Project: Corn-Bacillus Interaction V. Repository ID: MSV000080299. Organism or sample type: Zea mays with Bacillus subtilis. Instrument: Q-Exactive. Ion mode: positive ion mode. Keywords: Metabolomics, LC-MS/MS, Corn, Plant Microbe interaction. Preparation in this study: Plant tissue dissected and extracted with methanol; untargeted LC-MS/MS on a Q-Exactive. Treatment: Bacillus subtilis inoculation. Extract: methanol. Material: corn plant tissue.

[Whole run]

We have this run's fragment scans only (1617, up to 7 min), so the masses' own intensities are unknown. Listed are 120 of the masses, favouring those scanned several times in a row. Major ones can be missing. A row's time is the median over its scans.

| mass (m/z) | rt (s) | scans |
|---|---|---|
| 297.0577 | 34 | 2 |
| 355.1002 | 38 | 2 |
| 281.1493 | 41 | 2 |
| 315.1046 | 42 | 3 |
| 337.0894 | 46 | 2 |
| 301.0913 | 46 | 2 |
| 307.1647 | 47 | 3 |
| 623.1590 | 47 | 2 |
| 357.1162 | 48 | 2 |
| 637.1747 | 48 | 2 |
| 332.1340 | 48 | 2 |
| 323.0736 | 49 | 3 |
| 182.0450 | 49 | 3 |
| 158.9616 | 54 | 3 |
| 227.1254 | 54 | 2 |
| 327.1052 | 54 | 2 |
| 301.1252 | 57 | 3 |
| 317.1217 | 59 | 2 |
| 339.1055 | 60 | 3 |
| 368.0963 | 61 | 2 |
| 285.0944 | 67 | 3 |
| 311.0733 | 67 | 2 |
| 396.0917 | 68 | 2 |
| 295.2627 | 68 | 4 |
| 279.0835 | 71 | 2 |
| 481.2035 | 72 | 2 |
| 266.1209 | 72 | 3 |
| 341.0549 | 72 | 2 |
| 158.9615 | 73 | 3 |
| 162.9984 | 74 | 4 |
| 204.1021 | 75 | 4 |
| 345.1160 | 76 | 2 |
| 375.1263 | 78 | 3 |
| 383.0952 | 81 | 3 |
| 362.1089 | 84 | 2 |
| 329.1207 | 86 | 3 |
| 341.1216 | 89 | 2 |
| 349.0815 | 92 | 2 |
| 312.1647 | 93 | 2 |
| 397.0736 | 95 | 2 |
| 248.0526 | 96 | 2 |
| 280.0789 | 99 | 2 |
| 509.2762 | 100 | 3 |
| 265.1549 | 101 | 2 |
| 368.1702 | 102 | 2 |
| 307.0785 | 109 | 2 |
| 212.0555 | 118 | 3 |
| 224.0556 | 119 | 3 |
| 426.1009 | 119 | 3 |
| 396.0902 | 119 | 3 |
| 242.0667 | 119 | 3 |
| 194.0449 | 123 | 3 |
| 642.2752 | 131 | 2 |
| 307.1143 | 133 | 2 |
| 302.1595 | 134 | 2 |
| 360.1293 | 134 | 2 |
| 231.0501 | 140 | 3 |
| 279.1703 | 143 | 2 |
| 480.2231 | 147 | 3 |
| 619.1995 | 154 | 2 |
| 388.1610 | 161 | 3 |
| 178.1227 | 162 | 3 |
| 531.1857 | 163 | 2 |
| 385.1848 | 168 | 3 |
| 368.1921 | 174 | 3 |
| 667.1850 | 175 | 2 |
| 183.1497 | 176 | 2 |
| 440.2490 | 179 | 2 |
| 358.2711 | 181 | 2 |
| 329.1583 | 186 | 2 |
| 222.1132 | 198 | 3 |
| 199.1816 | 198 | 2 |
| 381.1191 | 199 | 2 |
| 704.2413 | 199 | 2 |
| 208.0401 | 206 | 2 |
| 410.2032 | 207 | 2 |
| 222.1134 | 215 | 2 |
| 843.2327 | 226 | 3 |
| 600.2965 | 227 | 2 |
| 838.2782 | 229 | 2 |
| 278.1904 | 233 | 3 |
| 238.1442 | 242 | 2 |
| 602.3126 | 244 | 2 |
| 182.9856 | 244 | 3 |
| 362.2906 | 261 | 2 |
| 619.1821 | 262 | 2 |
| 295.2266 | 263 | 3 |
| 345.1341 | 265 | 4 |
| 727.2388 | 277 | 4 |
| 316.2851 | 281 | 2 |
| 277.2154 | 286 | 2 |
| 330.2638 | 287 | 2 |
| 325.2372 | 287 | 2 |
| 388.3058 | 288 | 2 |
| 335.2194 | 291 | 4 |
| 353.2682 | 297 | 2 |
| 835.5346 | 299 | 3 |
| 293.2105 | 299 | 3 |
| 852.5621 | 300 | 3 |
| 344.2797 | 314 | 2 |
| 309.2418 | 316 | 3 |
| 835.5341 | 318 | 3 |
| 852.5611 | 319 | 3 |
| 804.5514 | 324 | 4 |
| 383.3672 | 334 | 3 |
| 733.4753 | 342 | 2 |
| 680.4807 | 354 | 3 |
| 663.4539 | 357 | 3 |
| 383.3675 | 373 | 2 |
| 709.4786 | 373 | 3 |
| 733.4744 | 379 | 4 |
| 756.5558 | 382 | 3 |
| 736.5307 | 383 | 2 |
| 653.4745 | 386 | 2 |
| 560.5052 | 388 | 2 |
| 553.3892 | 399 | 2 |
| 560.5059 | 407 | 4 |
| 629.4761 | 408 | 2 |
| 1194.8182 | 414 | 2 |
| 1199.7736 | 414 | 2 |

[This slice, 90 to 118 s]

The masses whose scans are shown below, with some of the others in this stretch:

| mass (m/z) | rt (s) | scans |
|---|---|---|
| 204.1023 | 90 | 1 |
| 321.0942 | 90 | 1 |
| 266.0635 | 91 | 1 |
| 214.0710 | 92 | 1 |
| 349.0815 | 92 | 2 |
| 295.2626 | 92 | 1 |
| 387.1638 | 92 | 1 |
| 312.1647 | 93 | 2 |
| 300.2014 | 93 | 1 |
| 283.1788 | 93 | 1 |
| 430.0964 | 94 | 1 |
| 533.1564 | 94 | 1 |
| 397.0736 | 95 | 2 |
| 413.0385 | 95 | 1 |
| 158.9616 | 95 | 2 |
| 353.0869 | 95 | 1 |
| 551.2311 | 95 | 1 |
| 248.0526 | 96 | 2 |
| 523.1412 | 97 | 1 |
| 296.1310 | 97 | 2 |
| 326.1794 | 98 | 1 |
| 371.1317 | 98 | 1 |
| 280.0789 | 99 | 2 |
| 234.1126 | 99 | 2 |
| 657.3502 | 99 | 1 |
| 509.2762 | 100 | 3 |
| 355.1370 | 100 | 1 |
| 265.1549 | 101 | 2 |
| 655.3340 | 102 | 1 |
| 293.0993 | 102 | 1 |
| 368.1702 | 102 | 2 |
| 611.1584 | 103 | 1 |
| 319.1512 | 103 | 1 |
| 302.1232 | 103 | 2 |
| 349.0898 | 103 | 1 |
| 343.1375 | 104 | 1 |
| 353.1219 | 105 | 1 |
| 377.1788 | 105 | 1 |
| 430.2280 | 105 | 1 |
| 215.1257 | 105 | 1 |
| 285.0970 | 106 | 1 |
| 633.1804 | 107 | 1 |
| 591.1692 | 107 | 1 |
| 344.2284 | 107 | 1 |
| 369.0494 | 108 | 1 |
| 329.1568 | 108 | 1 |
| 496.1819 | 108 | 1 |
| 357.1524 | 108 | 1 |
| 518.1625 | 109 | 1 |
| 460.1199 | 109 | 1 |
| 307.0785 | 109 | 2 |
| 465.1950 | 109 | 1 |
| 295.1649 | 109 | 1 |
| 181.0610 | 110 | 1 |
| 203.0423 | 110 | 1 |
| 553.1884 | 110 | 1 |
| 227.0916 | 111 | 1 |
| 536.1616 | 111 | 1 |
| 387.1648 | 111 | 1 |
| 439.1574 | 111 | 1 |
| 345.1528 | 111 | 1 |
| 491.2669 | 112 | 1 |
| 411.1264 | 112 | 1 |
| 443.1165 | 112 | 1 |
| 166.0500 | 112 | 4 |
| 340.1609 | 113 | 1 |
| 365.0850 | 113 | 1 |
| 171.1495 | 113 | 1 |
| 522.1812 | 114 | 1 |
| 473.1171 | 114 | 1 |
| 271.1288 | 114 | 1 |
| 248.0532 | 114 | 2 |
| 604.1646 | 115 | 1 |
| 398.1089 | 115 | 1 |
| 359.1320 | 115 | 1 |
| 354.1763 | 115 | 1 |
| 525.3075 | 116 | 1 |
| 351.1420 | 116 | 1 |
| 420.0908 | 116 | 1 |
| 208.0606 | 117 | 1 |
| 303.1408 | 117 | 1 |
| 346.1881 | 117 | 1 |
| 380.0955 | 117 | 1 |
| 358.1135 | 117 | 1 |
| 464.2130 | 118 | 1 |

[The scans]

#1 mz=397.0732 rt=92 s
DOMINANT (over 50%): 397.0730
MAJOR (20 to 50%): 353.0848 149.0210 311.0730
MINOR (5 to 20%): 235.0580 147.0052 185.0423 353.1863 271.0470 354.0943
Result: C15H18NaO11+; most likely C15H18O11 as [M+Na]+. No structure assigned.
Candidates for C15H18O11 [M+Na]+, with the chance of each: Cc1occc(=O)c1OC1OC(COC(=O)CC(=O)O)C(O)C(O)C1O (in silico) 0.17 | Cc1cc(OC2OC(COC(=O)CC(=O)O)C(O)C(O)C2O)cc(=O)o1 (in silico) 0.03 | something else 0.80
Annotated peaks: 147.0052 C6H4NaO3+ | 149.0210 C6H6NaO3+ | 185.0423 C6H10NaO5+ | 235.0580 C10H12NaO5+ loss of C5H6O6 | 311.0730 C12H16NaO8+ loss of C3H2O3 | 353.0848 C14H18NaO9+ loss of CO2 | 397.0730 C15H18NaO11+ precursor

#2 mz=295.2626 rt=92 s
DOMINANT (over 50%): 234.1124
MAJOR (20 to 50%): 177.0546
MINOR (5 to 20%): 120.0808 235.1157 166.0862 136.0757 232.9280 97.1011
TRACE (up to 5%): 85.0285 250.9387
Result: Small ions: 97.1011 C7H13+.

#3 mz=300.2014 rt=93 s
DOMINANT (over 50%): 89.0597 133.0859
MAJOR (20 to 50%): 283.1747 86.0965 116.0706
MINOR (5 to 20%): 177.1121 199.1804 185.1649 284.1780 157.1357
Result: Composition C12H30NO7+; not identified further. Likely class: Organooxygen compounds.
Annotated peaks: 89.0597 C4H9O2+ | 133.0859 C6H13O3+ | 283.1747 C12H27O7+ loss of NH3

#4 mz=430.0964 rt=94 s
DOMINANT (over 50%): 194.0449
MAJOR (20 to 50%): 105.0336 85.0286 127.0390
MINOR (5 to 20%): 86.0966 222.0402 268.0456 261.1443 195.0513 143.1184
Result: C17H20NO12+; most likely C17H19NO12 as [M+H]+. No structure assigned.
Annotated peaks: 85.0286 C4H5O2+ | 86.0966 C5H12N+ | 105.0336 C7H5O+ | 127.0390 C6H7O3+ | 194.0449 C9H8NO4+ | 222.0402 C10H8NO5+ | 268.0456 C11H10NO7+ loss of C6H10O5

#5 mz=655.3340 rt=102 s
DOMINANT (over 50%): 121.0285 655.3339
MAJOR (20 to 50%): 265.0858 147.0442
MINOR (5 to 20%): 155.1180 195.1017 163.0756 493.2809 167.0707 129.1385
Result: C34H47N4O9+; most likely C34H46N4O9 as [M+H]+. No structure assigned. A better scan would help confirm this.
Annotated peaks: 121.0285 C7H5O2+ | 129.1385 C7H17N2+ | 147.0442 C9H7O2+ | 155.1180 C8H15N2O+ | 163.0756 C10H11O2+ | 167.0707 C9H11O3+ | 195.1017 C11H15O3+ | 265.0858 C17H13O3+ | 493.2809 C28H37N4O4+ loss of C6H10O5 | 655.3339 C34H47N4O9+ precursor

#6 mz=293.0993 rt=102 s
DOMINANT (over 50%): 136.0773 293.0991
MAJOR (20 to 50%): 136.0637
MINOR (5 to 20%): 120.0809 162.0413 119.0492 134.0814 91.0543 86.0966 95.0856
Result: Small ions: 134.0814 C5H12NO3+, 120.0809 C8H10N+, 95.0856 C7H11+, 91.0543 C7H7+, 86.0966 C5H12N+.

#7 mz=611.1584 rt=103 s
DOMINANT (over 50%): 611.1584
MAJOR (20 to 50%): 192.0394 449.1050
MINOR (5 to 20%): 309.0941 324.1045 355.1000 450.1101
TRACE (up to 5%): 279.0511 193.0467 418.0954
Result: Best ion formula, uncertain: C25H32NaO16+. A better scan would help confirm this.
Annotated peaks: 192.0394 C8H9NaO4+• | 193.0467 C8H10NaO4+ | 279.0511 C13H11O7+ | 309.0941 C13H18NaO7+ | 355.1000 C14H20NaO9+ | 449.1050 C19H22NaO11+ loss of C6H10O5 | 611.1584 C25H32NaO16+ precursor

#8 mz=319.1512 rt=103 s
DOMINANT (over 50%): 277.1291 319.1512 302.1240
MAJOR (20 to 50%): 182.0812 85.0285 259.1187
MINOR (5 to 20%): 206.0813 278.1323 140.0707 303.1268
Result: Best ion formula, uncertain: C14H19N6O3+.
Annotated peaks: 85.0285 C4H5O2+ | 140.0707 C7H10NO2+ loss of C7H9N5O | 182.0812 C9H12NO3+ loss of C5H7N5 | 206.0813 C11H12NO3+ loss of C3H7N5 | 259.1187 C13H15N4O2+ loss of CH4N2O | 277.1291 C13H17N4O3+ loss of CH2N2 | 302.1240 C14H16N5O3+ loss of NH3 | 319.1512 C14H19N6O3+ precursor

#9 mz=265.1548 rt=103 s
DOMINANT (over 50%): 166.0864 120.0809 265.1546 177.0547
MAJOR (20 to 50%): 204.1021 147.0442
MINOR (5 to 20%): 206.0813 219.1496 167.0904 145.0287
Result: C14H21N2O3+; most likely C14H20N2O3 as [M+H]+. No structure assigned.
Annotated peaks: 120.0809 C8H10N+ loss of C6H11NO3 | 145.0287 C9H5O2+ | 147.0442 C9H7O2+ loss of C5H14N2O | 166.0864 C9H12NO2+ loss of C5H9NO | 177.0547 C10H9O3+ loss of C4H12N2 | 204.1021 C12H14NO2+ loss of C2H7NO | 206.0813 C11H12NO3+ loss of C3H9N | 219.1496 C13H19N2O+ loss of CH2O2 | 265.1546 C14H21N2O3+ precursor

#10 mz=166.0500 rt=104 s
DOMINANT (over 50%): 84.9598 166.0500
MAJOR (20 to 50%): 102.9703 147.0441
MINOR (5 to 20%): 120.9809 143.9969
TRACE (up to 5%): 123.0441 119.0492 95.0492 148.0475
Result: Best ion formula, uncertain: C8H8NO3+. May be an in-source fragment. Some main peaks are unassigned, so the spectrum may be mixed.

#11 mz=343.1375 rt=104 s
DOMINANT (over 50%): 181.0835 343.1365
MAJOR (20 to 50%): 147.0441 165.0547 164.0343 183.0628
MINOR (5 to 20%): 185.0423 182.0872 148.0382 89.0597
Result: Neutral losses: C6H10O5 to 181.0835. Small ions: 89.0597 C4H9O2+.

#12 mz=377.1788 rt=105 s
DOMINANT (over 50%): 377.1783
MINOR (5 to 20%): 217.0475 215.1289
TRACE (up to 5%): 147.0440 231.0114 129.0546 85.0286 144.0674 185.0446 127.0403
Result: Best ion formula, uncertain: C15H30NaO9+. A better scan would help confirm this.

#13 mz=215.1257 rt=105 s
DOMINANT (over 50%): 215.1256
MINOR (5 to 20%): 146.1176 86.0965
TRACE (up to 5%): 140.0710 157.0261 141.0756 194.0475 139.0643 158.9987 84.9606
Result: Small ions: 146.1176 C7H16NO2+, 140.0710 C7H10NO2+, 86.0965 C5H12N+.

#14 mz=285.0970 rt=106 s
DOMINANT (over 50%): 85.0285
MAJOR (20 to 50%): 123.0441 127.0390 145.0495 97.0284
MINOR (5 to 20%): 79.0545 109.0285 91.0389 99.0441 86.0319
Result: Tentatively Benzoyl-beta-D-glucoside, O=C(OC1OC(CO)C(O)C(O)C1O)c1ccccc1 or a related isomer (C13H16O7, [M+H]+). Likely class: Organooxygen compounds.
Annotated peaks: 79.0545 C6H7+ | 85.0285 C4H5O2+ | 91.0389 C3H7O3+ loss of C10H10O4 | 97.0284 C5H5O2+ loss of C8H12O5 | 99.0441 C5H7O2+ loss of C8H10O5 | 109.0285 C6H5O2+ loss of C7H12O5 | 123.0441 C7H7O2+ loss of C6H10O5 | 127.0390 C6H7O3+ loss of C7H10O4 | 145.0495 C6H9O4+ loss of C7H8O3

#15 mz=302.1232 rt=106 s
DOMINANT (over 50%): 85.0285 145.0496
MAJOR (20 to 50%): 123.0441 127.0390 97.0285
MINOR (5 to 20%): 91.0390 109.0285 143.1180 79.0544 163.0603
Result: Comes out with scan 14, and together they fit one molecule, C13H16O7, as [M+H]+ there and [M+NH4]+ here. Tentatively Benzoyl-beta-D-glucoside, O=C(OC1OC(CO)C(O)C(O)C1O)c1ccccc1 or a related isomer (C13H16O7, [M+NH4]+).
Annotated peaks: 79.0544 C6H7+ | 85.0285 C4H5O2+ | 91.0390 C3H7O3+ | 97.0285 C5H5O2+ | 109.0285 C6H5O2+ loss of C7H15NO5 | 123.0441 C7H7O2+ loss of C6H13NO5 | 127.0390 C6H7O3+ loss of C7H13NO4 | 145.0496 C6H9O4+ loss of C7H11NO3 | 163.0603 C6H11O5+ loss of C7H9NO2

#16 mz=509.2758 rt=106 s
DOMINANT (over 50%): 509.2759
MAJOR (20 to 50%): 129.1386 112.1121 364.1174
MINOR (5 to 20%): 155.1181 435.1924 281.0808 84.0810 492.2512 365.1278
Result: C28H37N4O5+; most likely C28H36N4O5 as [M+H]+. No structure assigned.
Annotated peaks: 84.0810 C5H10N+ | 112.1121 C7H14N+ | 129.1386 C7H17N2+ | 155.1181 C8H15N2O+ | 281.0808 C17H13O4+ | 364.1174 C21H18NO5+ loss of C7H19N3 | 435.1924 C25H27N2O5+ loss of C3H10N2 | 492.2512 C28H34N3O5+ loss of NH3 | 509.2759 C28H37N4O5+ precursor

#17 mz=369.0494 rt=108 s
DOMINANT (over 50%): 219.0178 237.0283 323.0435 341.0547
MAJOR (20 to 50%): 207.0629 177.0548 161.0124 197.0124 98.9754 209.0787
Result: Neutral losses: CO to 341.0547, CH2O2 to 323.0435.

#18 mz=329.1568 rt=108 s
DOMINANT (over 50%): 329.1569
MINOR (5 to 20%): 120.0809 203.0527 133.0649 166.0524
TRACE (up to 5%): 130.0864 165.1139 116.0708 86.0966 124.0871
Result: Small ions: 130.0864 C6H12NO2+, 120.0809 C8H10N+, 116.0708 C5H10NO2+, 86.0966 C5H12N+.

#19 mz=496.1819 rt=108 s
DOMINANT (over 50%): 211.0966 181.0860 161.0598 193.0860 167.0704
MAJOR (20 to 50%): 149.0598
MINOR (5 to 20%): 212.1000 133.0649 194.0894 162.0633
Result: Best ion formula, uncertain: C23H30NO11+.
Annotated peaks: 133.0649 C9H9O+ | 149.0598 C9H9O2+ | 161.0598 C10H9O2+ | 167.0704 C9H11O3+ | 181.0860 C10H13O3+ | 193.0860 C11H13O3+ | 211.0966 C11H15O4+

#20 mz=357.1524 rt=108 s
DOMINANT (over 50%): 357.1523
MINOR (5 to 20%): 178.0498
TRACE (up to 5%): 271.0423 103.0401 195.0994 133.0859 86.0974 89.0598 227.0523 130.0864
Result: Neutral losses: C6H10O5 to 195.0994. Small ions: 133.0859 C6H13O3+, 130.0864 C6H12NO2+, 89.0598 C4H9O2+.

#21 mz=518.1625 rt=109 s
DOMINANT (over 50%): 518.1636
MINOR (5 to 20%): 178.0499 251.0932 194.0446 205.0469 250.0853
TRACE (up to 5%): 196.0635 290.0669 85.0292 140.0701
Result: Best ion formula, uncertain: C23H29NNaO11+. Another ion of the same compound would help confirm this.
Annotated peaks: 85.0292 C4H5O2+ | 140.0701 C7H10NO2+ | 178.0499 C9H8NO3+ | 194.0446 C9H8NO4+ | 205.0469 C9H10NaO4+ | 250.0853 C16H12NO2+ | 251.0932 C16H13NO2+• | 290.0669 C14H12NO6+ | 518.1636 C23H29NNaO11+ precursor

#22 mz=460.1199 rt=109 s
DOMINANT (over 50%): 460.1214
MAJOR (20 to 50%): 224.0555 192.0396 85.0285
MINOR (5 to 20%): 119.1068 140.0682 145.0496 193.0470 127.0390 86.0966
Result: Small ions: 127.0390 C6H7O3+, 119.1068 C6H15O2+, 86.0966 C5H12N+, 85.0285 C4H5O2+.

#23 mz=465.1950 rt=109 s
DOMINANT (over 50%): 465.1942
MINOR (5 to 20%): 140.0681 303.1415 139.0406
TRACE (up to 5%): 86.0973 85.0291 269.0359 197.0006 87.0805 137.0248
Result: Neutral losses: C6H10O5 to 303.1415. Small ions: 87.0805 C5H11O+, 86.0973 C5H12N+, 85.0291 C4H5O2+.

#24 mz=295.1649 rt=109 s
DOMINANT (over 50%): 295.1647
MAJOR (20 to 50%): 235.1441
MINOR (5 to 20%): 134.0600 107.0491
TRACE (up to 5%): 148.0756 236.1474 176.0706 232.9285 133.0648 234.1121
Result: Tentatively H-Tyr-Leu-OH, CC(C)CC(NC(=O)C(N)Cc1ccc(O)cc1)C(=O)O or a related isomer (C15H22N2O4, [M+H]+). Likely class: Carboxylic acids and derivatives. A better scan would help confirm this.
Candidates for C15H22N2O4 [M+H]+, with the chance of each: H-Tyr-Leu-OH, CC(C)CC(NC(=O)C(N)Cc1ccc(O)cc1)C(=O)O 0.05 | H-Tyr-Ile-OH, CCC(C)C(NC(=O)C(N)Cc1ccc(O)cc1)C(=O)O 0.05 | CCCCC(NC(=O)C(N)Cc1ccc(O)cc1)C(=O)O 0.03 | something else 0.87
Annotated peaks: 107.0491 C7H7O+ loss of C8H16N2O3 | 134.0600 C8H8NO+ loss of C7H15NO3 | 148.0756 C9H10NO+ loss of C6H13NO3 | 176.0706 C10H10NO2+ loss of C5H13NO2 | 235.1441 C13H19N2O2+ loss of C2H4O2 | 295.1647 C15H23N2O4+ precursor

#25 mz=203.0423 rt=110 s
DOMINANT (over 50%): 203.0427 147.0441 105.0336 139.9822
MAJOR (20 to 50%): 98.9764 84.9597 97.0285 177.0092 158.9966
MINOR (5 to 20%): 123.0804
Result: Composition C8H8N2NaO3+; not identified further. Another ion of the same compound would help confirm this. Some main peaks are unassigned, so the spectrum may be mixed.

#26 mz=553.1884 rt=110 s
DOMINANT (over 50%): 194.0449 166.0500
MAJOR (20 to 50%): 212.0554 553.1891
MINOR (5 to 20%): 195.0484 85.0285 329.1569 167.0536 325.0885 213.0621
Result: Tentatively DIBOA dihexose, COc1ccc2c(c1)OC(OC1OC(CO)C(O)C(OC3OC(CO)C(O)C(O)C3O)C1O)C(=O)N2O or a related isomer (C21H29NO15, [M+NH4]+). Likely class: Benzoxazines.
Candidates for C21H29NO15 [M+NH4]+, with the chance of each: DIBOA dihexose, COc1ccc2c(c1)OC(OC1OC(CO)C(O)C(OC3OC(CO)C(O)C(O)C3O)C1O)C(=O)N2O 0.26 | COc1ccc2c(c1)OC(OC1OC(CO)C(O)C(O)C1O)C(=O)N2OC1OC(CO)C(O)C(O)C1O 0.13 | COc1ccc2c(c1)OC(OC1OC(COC3OC(CO)C(O)C(O)C3O)C(O)C(O)C1O)C(=O)N2O (in silico) 0.05 | COc1ccc2c(c1)OC(OC1OC(CO)C(OC3OC(CO)C(O)C(O)C3O)C(O)C1O)C(=O)N2O (in silico) 0.03 | DIMBOA + O-Hex-Hex, COc1ccc2c(c1)OC(OC1OC(CO)C(O)C(O)C1OC1OC(CO)C(O)C(O)C1O)C(=O)N2O (in silico) 0.03 | something else 0.50
Annotated peaks: 85.0285 C4H5O2+ | 166.0500 C8H8NO3+ | 194.0449 C9H8NO4+ | 212.0554 C9H10NO5+ | 325.0885 C10H17N2O10+ | 329.1569 C11H25N2O9+ | 553.1891 C21H33N2O15+ precursor

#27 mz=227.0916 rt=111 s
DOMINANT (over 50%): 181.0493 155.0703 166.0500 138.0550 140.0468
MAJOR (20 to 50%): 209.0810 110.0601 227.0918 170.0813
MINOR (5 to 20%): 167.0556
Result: Tentatively COc1cc(C(=O)CCO)cc(OC)c1O or a related isomer (C11H14O5, [M+H]+).
Candidates for C11H14O5 [M+H]+, with the chance of each: COc1cc(C(=O)CCO)cc(OC)c1O 0.38 | something else 0.62
Annotated peaks: 140.0468 C7H8O3+• | 155.0703 C8H11O3+ loss of C3H4O2 | 181.0493 C9H9O4+ loss of C2H6O | 209.0810 C11H13O4+ loss of H2O | 227.0918 C11H15O5+ precursor

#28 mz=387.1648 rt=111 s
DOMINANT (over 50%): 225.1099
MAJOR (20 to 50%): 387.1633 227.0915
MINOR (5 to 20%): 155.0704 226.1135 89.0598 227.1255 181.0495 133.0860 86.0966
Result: Best ion formula, uncertain: C16H28NaO9+. A better scan would help confirm this.
Annotated peaks: 89.0598 C4H9O2+ | 133.0860 C6H13O3+ | 155.0704 C8H11O3+ | 181.0495 C9H9O4+ | 225.1099 C10H18NaO4+ loss of C6H10O5 | 227.0915 C11H15O5+ | 227.1255 C10H20NaO4+ loss of C6H8O5 | 387.1633 C16H28NaO9+ precursor

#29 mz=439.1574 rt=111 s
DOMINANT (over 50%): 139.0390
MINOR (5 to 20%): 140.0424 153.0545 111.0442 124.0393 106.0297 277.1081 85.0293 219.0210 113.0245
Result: Small ions: 139.0390 C7H7O3+, 124.0393 C6H6NO2+, 111.0442 C6H7O2+.

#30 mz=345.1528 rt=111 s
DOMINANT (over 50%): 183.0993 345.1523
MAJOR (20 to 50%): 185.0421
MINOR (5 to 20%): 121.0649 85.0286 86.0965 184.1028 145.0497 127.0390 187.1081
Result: Neutral losses: C6H10O5 to 183.0993. Small ions: 127.0390 C6H7O3+, 121.0649 C8H9O+, 86.0965 C5H12N+, 85.0286 C4H5O2+.

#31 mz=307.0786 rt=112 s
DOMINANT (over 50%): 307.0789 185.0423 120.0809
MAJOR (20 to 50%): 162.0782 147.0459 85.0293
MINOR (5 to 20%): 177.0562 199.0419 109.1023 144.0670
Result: Appears at about the same time as scan 14, and the two masses fit one molecule, C13H16O7, as [M+H]+ there and [M+Na]+ here. Without that clue: Small ions: 120.0809 C8H10N+, 85.0293 C4H5O2+.

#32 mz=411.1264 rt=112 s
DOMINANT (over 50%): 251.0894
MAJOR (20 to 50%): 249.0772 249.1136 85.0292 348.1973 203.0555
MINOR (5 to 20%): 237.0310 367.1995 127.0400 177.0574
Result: Small ions: 85.0292 C4H5O2+.

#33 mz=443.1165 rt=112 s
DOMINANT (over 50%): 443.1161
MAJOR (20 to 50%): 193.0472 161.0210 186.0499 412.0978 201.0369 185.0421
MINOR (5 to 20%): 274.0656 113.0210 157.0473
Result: C17H24NaO12+; most likely C17H24O12 as [M+Na]+. No structure assigned.
Annotated peaks: 113.0210 C3H6NaO3+ | 157.0473 C5H10NaO4+ | 161.0210 C7H6NaO3+ | 185.0421 C6H10NaO5+ | 193.0472 C8H10NaO4+ | 201.0369 C6H10NaO6+ | 412.0978 C16H21NaO11+• | 443.1161 C17H24NaO12+ precursor

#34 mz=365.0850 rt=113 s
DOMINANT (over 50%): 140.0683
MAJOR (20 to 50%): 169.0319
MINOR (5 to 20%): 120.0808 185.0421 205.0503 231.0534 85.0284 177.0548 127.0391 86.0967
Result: Small ions: 127.0391 C6H7O3+, 120.0808 C8H10N+, 86.0967 C5H12N+, 85.0284 C4H5O2+.

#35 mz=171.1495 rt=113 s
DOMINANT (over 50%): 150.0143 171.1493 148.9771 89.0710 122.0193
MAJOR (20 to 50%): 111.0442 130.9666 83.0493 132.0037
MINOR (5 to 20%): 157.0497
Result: Best ion formula, uncertain: C9H19N2O+. The call may need more than this one scan. Some main peaks are unassigned, so the spectrum may be mixed.

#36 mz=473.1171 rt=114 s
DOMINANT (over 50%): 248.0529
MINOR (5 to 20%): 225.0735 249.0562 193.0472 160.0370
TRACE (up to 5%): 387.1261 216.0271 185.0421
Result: Best ion formula, uncertain: C20H22N2NaO10+.
Annotated peaks: 160.0370 C7H7NNaO2+ | 193.0472 C8H10NaO4+ | 225.0735 C9H14NaO5+ | 248.0529 C10H11NNaO5+

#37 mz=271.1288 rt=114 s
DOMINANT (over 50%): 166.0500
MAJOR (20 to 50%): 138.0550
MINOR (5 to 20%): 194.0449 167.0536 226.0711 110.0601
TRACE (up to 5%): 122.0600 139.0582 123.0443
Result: Best ion formula, uncertain: C12H19N2O5+.
Candidates for C12H15NO5 [M+NH4]+, with the chance of each: CCOC1Oc2cc(OC)ccc2N(OC)C1=O (in silico) 0.11 | something else 0.89
Annotated peaks: 110.0601 C6H8NO+ loss of C6H11NO4 | 122.0600 C7H8NO+ loss of C5H11NO4 | 138.0550 C7H8NO2+ loss of C5H11NO3 | 166.0500 C8H8NO3+ loss of C4H11NO2 | 194.0449 C9H8NO4+ | 226.0711 C10H12NO5+ loss of C2H7N

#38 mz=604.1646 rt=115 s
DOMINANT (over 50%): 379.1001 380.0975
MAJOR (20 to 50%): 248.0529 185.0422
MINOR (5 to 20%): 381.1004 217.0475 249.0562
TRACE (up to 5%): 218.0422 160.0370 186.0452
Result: C26H31NNaO14+; most likely C26H31NO14 as [M+Na]+. No structure assigned.
Annotated peaks: 185.0422 C6H10NaO5+ | 217.0475 C10H10NaO4+ | 218.0422 C9H9NNaO4+ | 248.0529 C10H11NNaO5+ | 379.1001 C16H20NaO9+ | 380.0975 C17H18NO9+

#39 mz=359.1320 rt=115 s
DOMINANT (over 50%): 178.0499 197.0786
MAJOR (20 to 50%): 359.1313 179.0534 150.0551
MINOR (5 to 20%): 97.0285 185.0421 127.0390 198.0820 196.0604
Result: Composition C14H24NaO9+; not identified further. Another ion of the same compound would help confirm this. Some main peaks are unassigned, so the spectrum may be mixed.

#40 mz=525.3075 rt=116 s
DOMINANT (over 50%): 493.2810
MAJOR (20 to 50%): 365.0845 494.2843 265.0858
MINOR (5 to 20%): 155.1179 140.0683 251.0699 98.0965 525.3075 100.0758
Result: C29H41N4O5+; most likely C29H40N4O5 as [M+H]+. No structure assigned. A better scan would help confirm this.
Candidates for C29H40N4O5 [M+H]+, with the chance of each: COc1cc(C=CC(=O)N(CCCNCCCCNCCCN)C(=O)C=Cc2ccc(O)cc2)ccc1O 0.15 | COc1cc(C=CC(=O)N2CCCCNCCCNC(c3ccc(O)cc3)CC(=O)NCCC2)ccc1O (in silico) 0.08 | something else 0.77
Annotated peaks: 98.0965 C6H12N+ | 100.0758 C5H10NO+ | 155.1179 C8H15N2O+ | 251.0699 C16H11O3+ | 265.0858 C17H13O3+ | 493.2810 C28H37N4O4+ loss of CH4O | 525.3075 C29H41N4O5+ precursor

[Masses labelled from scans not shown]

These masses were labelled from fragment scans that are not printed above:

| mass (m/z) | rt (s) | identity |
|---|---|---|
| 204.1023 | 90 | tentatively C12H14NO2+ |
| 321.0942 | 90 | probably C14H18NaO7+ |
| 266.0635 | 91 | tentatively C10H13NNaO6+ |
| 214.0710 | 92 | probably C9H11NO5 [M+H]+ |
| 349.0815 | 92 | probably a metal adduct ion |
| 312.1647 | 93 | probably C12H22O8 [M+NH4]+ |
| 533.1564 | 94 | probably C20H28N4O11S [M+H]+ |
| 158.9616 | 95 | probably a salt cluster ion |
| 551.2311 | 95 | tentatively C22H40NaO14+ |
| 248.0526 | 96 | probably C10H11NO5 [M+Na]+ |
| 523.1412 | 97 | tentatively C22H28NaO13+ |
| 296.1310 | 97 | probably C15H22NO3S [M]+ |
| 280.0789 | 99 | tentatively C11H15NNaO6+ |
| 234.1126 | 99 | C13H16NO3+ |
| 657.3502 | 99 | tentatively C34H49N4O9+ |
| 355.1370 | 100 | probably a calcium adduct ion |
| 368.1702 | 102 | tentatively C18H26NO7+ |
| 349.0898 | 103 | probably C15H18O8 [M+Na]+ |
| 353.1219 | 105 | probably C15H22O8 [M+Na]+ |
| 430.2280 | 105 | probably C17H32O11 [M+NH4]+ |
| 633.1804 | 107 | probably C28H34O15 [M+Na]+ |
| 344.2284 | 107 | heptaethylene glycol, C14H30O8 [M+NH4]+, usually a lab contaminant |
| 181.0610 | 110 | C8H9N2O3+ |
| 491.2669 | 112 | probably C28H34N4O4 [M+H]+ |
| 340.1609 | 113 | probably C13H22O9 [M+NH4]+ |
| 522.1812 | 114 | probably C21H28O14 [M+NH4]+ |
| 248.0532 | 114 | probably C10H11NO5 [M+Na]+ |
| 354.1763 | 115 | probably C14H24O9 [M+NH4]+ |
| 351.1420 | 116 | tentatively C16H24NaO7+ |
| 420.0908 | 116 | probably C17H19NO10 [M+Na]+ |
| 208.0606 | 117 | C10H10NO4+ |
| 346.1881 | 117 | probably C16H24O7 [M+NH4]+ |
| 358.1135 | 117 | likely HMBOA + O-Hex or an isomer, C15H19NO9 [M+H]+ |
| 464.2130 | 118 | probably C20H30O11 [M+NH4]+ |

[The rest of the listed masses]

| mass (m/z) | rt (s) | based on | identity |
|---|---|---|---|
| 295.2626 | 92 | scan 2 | not assigned |
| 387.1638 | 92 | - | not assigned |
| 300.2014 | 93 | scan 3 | C12H30NO7+ |
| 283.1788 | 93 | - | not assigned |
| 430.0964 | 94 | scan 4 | probably C17H19NO12 [M+H]+ |
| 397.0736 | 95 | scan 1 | probably C15H18O11 [M+Na]+ |
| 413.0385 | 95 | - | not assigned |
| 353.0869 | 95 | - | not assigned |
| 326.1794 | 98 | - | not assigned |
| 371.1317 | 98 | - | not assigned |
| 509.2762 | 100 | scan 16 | probably C28H36N4O5 [M+H]+ |
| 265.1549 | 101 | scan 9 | probably C14H20N2O3 [M+H]+ |
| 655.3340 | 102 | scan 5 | probably C34H46N4O9 [M+H]+ |
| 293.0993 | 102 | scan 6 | not assigned |
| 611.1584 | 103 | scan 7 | tentatively C25H32NaO16+ |
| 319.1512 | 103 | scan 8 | tentatively C14H19N6O3+ |
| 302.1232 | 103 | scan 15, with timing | probably [M+NH4]+ of the molecule that gives 285.0970 (tentatively Benzoyl-beta-D-glucoside or an isomer) |
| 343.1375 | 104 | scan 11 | not assigned |
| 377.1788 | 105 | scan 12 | tentatively C15H30NaO9+ |
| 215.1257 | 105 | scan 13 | not assigned |
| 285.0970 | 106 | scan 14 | tentatively Benzoyl-beta-D-glucoside or an isomer, C13H16O7 [M+H]+ |
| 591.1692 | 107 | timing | probably [2M+Na]+ of the molecule that gives 285.0970 (tentatively Benzoyl-beta-D-glucoside or an isomer) |
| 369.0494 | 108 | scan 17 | not assigned |
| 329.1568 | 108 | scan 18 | not assigned |
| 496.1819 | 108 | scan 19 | tentatively C23H30NO11+ |
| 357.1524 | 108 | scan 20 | not assigned |
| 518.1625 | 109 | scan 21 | tentatively C23H29NNaO11+ |
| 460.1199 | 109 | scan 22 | not assigned |
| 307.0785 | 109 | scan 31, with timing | probably [M+Na]+ of the molecule that gives 285.0970 (tentatively Benzoyl-beta-D-glucoside or an isomer) |
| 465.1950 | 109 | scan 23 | not assigned |
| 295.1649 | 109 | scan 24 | tentatively H-Tyr-Leu-OH or an isomer, C15H22N2O4 [M+H]+ |
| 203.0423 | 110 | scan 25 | probably C8H8N2NaO3+ (the spectrum may be mixed) |
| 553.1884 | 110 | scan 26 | tentatively DIBOA dihexose or an isomer, C21H29NO15 [M+NH4]+ |
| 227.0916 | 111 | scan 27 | tentatively COc1cc(C(=O)CCO)cc(OC)c1O or an isomer, C11H14O5 [M+H]+ |
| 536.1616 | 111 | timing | probably [M+H]+ of the molecule that gives 553.1884 (tentatively DIBOA dihexose or an isomer) |
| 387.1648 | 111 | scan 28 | tentatively C16H28NaO9+ |
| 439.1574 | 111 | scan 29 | not assigned |
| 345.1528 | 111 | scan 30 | not assigned |
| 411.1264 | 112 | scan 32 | not assigned |
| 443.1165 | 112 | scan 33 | probably C17H24O12 [M+Na]+ |
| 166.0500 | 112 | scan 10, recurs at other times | tentatively C8H8NO3+ (the spectrum may be mixed) (perhaps background, or a peak's tail) |
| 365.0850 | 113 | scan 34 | not assigned |
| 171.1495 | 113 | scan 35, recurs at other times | tentatively C9H19N2O+ (the spectrum may be mixed) (perhaps background, or a peak's tail) |
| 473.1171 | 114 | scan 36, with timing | probably [2M+Na]+ of the molecule that gives 248.0532 (C10H11NO5) |
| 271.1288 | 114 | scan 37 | tentatively C12H19N2O5+ |
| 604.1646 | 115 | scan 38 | probably C26H31NO14 [M+Na]+ |
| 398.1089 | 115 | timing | probably [M+H]+ of the molecule that gives 420.0908 (C17H19NO10) |
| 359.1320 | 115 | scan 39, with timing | probably [M+Na]+ of the molecule that gives 354.1763 (C14H24O9) |
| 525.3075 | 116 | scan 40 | probably C29H40N4O5 [M+H]+ |
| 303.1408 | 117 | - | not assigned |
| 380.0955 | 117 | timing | probably [M+Na]+ of the molecule that gives 358.1135 (likely HMBOA + O-Hex or an isomer) |

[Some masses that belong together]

- At 106 s, 4 masses probably come from one molecule, tentatively Benzoyl-beta-D-glucoside or an isomer (C13H16O7): 285.0970 [M+H]+, 307.0785 [M+Na]+, 302.1232 [M+NH4]+ and 591.1692 [2M+Na]+.
- At 110 s, 2 masses probably come from one molecule, tentatively DIBOA dihexose or an isomer (C21H29NO15): 553.1884 [M+NH4]+ and 536.1616 [M+H]+.
- At 114 s, 2 masses probably come from one molecule, C10H11NO5: 248.0532 [M+Na]+ and 473.1171 [2M+Na]+.
- At 115 s, 2 masses probably come from one molecule, C14H24O9: 354.1763 [M+NH4]+ and 359.1320 [M+Na]+.
- At 116 s, 2 masses probably come from one molecule, C17H19NO10: 420.0908 [M+Na]+ and 398.1089 [M+H]+.
- At 117 s, 2 masses probably come from one molecule, likely HMBOA + O-Hex or an isomer (C15H19NO9): 358.1135 [M+H]+ and 380.0955 [M+Na]+.